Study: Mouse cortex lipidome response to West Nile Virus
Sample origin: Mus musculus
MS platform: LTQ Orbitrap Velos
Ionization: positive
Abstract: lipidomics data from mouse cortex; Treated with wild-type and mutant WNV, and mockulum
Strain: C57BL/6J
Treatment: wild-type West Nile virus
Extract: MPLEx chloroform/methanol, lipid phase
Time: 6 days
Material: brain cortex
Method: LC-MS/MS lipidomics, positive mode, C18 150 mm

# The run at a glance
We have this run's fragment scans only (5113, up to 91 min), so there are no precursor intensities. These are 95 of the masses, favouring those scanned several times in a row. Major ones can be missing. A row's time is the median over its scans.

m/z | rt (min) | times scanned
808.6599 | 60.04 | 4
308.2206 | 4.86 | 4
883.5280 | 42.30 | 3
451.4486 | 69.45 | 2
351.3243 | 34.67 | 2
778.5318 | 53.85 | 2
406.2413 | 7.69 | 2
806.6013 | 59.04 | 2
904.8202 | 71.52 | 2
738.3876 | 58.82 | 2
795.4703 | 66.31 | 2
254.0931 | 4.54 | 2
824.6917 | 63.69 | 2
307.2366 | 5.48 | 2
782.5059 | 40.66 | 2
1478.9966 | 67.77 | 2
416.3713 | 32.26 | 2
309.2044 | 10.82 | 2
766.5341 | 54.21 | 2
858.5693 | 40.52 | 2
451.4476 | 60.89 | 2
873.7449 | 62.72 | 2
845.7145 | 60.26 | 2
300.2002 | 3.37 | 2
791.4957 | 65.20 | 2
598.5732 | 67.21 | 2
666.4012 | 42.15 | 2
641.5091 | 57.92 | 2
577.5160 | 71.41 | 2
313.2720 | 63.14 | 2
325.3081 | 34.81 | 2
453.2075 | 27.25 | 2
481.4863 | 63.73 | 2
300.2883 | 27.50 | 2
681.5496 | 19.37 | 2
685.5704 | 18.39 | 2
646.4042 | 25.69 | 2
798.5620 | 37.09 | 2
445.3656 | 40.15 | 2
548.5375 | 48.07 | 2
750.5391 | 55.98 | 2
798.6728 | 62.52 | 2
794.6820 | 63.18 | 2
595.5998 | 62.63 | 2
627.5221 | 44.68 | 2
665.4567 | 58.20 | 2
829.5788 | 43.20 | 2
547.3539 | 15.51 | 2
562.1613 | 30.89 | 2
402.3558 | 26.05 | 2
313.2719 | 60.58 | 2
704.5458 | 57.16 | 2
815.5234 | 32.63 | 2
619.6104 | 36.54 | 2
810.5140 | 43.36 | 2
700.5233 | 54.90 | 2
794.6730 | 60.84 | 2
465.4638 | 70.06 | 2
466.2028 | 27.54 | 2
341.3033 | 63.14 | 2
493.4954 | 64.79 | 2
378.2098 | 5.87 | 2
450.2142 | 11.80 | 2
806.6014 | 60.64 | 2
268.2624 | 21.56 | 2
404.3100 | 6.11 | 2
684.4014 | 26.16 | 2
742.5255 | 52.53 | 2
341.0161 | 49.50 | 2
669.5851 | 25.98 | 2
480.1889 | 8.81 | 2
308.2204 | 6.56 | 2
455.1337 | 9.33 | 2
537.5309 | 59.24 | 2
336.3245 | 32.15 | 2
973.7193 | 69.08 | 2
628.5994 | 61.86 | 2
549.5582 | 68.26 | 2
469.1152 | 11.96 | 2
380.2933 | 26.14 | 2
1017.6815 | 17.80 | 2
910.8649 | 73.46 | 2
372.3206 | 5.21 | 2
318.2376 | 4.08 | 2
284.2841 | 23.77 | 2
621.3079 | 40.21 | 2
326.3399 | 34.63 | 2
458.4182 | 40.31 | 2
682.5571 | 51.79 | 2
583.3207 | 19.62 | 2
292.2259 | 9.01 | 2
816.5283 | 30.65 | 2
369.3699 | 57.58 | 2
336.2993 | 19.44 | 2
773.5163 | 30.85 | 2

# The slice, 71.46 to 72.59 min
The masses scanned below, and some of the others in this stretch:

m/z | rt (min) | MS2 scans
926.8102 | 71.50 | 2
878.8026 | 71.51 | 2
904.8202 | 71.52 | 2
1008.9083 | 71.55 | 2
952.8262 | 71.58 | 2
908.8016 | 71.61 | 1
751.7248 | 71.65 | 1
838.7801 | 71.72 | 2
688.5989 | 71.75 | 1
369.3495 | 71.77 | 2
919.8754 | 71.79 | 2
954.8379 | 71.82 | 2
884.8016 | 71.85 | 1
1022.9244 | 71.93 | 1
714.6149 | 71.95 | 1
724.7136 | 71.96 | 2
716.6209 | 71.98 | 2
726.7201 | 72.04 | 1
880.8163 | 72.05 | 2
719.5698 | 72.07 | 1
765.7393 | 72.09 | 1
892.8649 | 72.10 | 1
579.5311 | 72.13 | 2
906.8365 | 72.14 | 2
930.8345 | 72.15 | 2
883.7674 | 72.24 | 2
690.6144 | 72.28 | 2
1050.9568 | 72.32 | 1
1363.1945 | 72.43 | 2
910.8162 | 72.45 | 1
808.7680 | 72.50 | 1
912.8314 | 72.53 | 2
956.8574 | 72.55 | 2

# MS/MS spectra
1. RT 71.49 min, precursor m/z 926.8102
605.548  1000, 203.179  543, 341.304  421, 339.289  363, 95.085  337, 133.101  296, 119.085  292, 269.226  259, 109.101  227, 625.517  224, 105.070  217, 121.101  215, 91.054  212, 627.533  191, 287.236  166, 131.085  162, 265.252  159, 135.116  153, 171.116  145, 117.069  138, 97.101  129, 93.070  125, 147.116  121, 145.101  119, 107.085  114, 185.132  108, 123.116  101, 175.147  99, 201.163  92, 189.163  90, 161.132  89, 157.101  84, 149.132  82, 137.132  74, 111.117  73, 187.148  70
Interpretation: [M+NH4]+ of TG 56:5, C59H104O6 (rule-based lipid annotation).
Peak formulas, by exact mass:
  627.533 = C41H71O4+
  625.517 = C41H69O4+
  605.548 = C39H73O4+
  341.304 = C21H41O3+
  339.289 = C21H39O3+
  287.236 = C20H31O+
  269.226 = C20H29+
  265.252 = C18H33O+
  203.179 = C15H23+
  201.163 = C15H21+
  189.163 = C14H21+
  187.148 = C14H19+
  185.132 = C14H17+
  175.147 = C13H19+
  171.116 = C13H15+
  161.132 = C12H17+
  157.101 = C12H13+
  149.132 = C11H17+
  147.116 = C11H15+
  145.101 = C11H13+
  137.132 = C10H17+
  135.116 = C10H15+
  133.101 = C10H13+
  131.085 = C10H11+
  123.116 = C9H15+
  121.101 = C9H13+
  119.085 = C9H11+
  117.069 = C9H9+
  111.117 = C8H15+
  109.101 = C8H13+
  107.085 = C8H11+
  105.070 = C8H9+
  97.101 = C7H13+
  95.085 = C7H11+
  93.070 = C7H9+
  91.054 = C7H7+

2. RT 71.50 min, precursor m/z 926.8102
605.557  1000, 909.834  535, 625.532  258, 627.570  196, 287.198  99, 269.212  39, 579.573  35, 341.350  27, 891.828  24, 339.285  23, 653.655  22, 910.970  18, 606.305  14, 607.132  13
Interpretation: Ion formula C59H108NO6+; adduct and structure open.

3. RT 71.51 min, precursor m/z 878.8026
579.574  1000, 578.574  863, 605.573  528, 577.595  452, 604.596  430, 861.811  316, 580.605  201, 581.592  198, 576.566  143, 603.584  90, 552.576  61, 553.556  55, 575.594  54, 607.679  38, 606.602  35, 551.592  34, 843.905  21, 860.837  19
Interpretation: Tentative composition C55H106NO6+. What was isolated is the M+2 isotope of that ion.

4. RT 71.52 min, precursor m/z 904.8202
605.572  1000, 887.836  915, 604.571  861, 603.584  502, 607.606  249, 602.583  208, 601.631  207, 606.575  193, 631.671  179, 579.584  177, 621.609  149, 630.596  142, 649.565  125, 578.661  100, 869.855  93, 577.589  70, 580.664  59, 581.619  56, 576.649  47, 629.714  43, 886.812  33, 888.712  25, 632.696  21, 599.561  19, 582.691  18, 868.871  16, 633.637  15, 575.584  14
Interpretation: Tentative composition C57H108NO6+. What was isolated is the M+2 isotope of that ion.

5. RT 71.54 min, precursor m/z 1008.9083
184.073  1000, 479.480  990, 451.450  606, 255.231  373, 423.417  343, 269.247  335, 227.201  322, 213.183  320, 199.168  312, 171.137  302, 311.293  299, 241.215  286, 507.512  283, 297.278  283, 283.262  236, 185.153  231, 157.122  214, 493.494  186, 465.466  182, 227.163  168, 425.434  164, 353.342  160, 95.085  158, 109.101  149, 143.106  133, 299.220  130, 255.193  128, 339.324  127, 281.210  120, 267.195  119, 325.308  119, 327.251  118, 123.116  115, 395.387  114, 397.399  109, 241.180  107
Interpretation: Small ions: 157.122 C9H17O2+, 143.106 C8H15O2+, 123.116 C9H15+, 109.101 C8H13+, 95.085 C7H11+.

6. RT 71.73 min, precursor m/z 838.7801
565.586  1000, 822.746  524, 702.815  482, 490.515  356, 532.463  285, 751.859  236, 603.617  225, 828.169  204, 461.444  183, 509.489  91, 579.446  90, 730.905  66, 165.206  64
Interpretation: Tentative composition C52H104NO6+.

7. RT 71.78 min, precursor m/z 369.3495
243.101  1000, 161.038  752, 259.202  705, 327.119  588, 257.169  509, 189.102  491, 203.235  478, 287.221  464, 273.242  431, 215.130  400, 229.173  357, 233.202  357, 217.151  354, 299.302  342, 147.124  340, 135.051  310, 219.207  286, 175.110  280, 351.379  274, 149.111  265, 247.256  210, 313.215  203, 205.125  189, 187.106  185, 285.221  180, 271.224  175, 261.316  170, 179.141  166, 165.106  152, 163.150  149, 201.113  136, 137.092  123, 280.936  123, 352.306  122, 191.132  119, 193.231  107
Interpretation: Ion formula C27H45+; adduct and structure open. A better scan would help confirm this. Much of the strong signal is not assigned to this ion.

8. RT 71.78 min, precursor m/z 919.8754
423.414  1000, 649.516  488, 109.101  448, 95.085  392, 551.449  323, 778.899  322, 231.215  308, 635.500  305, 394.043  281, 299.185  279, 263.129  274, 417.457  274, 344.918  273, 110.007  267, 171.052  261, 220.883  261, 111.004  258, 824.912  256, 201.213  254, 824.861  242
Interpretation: Tentative composition C58H115N2O5+. A better scan would help confirm this.

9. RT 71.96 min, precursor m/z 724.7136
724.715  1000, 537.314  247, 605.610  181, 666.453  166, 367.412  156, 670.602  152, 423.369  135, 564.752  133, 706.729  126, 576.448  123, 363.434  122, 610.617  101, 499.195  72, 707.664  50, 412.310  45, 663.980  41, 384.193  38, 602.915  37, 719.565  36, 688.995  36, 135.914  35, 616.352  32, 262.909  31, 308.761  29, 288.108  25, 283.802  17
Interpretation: Tentative composition C46H94NO4+. A better scan would help confirm this.

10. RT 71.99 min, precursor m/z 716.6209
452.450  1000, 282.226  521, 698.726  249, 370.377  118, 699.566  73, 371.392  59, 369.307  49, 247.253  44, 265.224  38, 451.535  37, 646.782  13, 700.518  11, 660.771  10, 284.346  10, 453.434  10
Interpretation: Tentative composition C49H80NO2+. What was isolated is the M+2 isotope of that ion.

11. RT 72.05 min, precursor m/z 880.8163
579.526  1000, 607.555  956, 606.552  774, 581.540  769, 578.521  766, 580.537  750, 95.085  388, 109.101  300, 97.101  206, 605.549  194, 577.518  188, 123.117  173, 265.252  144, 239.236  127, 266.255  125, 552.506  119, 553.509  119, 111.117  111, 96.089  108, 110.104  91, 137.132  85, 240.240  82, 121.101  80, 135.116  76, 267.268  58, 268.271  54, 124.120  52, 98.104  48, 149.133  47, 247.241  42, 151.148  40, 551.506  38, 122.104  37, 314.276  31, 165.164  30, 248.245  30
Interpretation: Small ions: 137.132 C10H17+, 135.116 C10H15+, 123.117 C9H15+, 121.101 C9H13+, 111.117 C8H15+, 109.101 C8H13+, 97.101 C7H13+, 95.085 C7H11+.

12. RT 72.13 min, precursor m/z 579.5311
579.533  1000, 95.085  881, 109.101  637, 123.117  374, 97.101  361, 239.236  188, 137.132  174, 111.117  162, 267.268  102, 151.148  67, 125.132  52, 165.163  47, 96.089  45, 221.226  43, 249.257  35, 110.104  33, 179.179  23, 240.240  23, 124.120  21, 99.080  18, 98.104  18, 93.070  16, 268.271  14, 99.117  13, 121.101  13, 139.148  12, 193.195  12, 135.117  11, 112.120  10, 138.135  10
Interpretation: Tentative composition C37H71O4+.
Peak formulas, by exact mass:
  579.533 = precursor
  267.268 = C18H35O+
  239.236 = C16H31O+
  221.226 = C16H29+
  165.163 = C12H21+
  151.148 = C11H19+
  137.132 = C10H17+
  125.132 = C9H17+
  123.117 = C9H15+
  111.117 = C8H15+
  109.101 = C8H13+
  97.101 = C7H13+
  95.085 = C7H11+

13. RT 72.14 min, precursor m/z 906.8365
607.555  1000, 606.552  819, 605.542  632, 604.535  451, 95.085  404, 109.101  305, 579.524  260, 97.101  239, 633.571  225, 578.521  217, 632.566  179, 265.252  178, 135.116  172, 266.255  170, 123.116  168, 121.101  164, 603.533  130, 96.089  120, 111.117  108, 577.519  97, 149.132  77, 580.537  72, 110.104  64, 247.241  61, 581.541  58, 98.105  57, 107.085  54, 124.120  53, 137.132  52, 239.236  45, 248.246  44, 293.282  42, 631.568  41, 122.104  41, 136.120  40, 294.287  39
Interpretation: Tentative composition C57H110NO6+. What was isolated is the M+2 isotope of that ion.

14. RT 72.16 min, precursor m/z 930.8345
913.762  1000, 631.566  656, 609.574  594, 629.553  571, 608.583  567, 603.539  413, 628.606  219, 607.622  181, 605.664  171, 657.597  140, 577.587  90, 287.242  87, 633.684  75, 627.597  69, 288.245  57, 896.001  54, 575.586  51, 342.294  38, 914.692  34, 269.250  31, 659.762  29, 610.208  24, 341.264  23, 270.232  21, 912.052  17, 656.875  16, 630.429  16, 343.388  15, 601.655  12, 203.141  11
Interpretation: Ion formula C59H110NO6+; adduct and structure open. What was isolated is the M+2 isotope of that ion.

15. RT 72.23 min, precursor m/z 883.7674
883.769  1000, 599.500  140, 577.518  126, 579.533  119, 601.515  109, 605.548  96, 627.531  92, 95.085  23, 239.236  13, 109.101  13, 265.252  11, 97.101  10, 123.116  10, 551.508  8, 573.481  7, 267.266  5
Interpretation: Likely formula C55H104O6 ([M+Na]+, ion C55H104NaO6+). (p = 0.97). Class: Glycerolipids.
Peak formulas, by exact mass:
  883.769 = precursor
  627.531 = C39H72NaO4+
  599.500 = C37H68NaO4+
  577.518 = C37H69O4+
  265.252 = C18H33O+
  239.236 = C16H31O+
  123.116 = C9H15+
  109.101 = C8H13+
  97.101 = C7H13+
  95.085 = C7H11+

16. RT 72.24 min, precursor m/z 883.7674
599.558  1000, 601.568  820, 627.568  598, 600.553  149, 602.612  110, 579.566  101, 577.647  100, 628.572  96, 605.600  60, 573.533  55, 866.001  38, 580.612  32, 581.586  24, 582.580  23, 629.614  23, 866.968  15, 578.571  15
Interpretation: Likely formula C55H104O6 ([M+Na]+, ion C55H104NaO6+). (p = 0.92). Class: Glycerolipids. A better scan would help confirm this.
Peak formulas, by exact mass:
  599.558 = C37H75O5+

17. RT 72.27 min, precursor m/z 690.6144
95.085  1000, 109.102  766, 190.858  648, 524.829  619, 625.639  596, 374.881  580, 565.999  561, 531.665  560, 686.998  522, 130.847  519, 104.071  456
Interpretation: Tentative composition C47H80NO2+.

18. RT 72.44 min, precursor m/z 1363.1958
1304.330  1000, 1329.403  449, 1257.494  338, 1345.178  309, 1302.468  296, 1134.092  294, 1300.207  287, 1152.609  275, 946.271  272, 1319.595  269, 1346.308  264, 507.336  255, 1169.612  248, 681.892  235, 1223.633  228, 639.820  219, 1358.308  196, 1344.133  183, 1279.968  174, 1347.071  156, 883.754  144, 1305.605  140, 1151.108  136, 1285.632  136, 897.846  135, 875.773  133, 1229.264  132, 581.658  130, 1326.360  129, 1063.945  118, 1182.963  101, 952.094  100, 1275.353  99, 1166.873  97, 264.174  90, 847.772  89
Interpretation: Tentative composition C94H156NO4+. Another ion of the same compound would help confirm this.

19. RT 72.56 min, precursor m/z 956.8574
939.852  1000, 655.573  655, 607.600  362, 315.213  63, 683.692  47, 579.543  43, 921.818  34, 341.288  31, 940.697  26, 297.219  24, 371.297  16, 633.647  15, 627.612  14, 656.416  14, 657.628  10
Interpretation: Ion formula C61H114NO6+; adduct and structure open. (p = 1.00). Class: Glycerolipids.
Peak formulas, by exact mass:
  607.600 = C40H79O3+

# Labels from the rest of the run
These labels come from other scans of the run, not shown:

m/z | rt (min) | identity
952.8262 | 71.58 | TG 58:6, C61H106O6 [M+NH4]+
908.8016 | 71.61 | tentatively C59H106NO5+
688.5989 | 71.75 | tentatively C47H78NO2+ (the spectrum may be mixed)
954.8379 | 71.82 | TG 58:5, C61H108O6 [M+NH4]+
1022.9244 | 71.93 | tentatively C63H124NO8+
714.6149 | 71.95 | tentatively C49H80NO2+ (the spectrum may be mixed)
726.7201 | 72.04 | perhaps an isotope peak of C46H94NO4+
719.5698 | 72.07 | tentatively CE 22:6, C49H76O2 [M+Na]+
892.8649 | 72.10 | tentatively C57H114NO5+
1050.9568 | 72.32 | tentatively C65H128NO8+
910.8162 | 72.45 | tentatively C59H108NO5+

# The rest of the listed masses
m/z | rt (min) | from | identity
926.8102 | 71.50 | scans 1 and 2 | TG 56:5, C59H104O6 [M+NH4]+
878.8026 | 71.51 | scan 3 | perhaps an isotope peak of C55H106NO6+
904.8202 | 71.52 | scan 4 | perhaps an isotope peak of C57H108NO6+
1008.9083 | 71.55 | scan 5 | unassigned
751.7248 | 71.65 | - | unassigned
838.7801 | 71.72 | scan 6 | tentatively C52H104NO6+
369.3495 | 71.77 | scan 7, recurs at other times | probably C27H45+ (the spectrum may be mixed) (perhaps background, or a peak's tail)
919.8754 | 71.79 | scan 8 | tentatively C58H115N2O5+
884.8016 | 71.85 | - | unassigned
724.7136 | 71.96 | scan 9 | tentatively C46H94NO4+
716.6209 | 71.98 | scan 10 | perhaps an isotope peak of C49H80NO2+
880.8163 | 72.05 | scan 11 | unassigned
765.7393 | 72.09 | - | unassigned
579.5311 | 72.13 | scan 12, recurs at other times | tentatively C37H71O4+ (perhaps background, or a peak's tail)
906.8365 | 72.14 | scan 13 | perhaps an isotope peak of C57H110NO6+
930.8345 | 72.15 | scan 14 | perhaps an isotope peak of C59H110NO6+
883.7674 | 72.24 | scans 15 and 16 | probably C55H104O6 [M+Na]+
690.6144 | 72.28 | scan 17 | tentatively C47H80NO2+
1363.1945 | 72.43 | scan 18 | tentatively C94H156NO4+
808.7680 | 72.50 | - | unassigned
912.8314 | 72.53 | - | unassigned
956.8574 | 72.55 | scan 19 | C61H114NO6+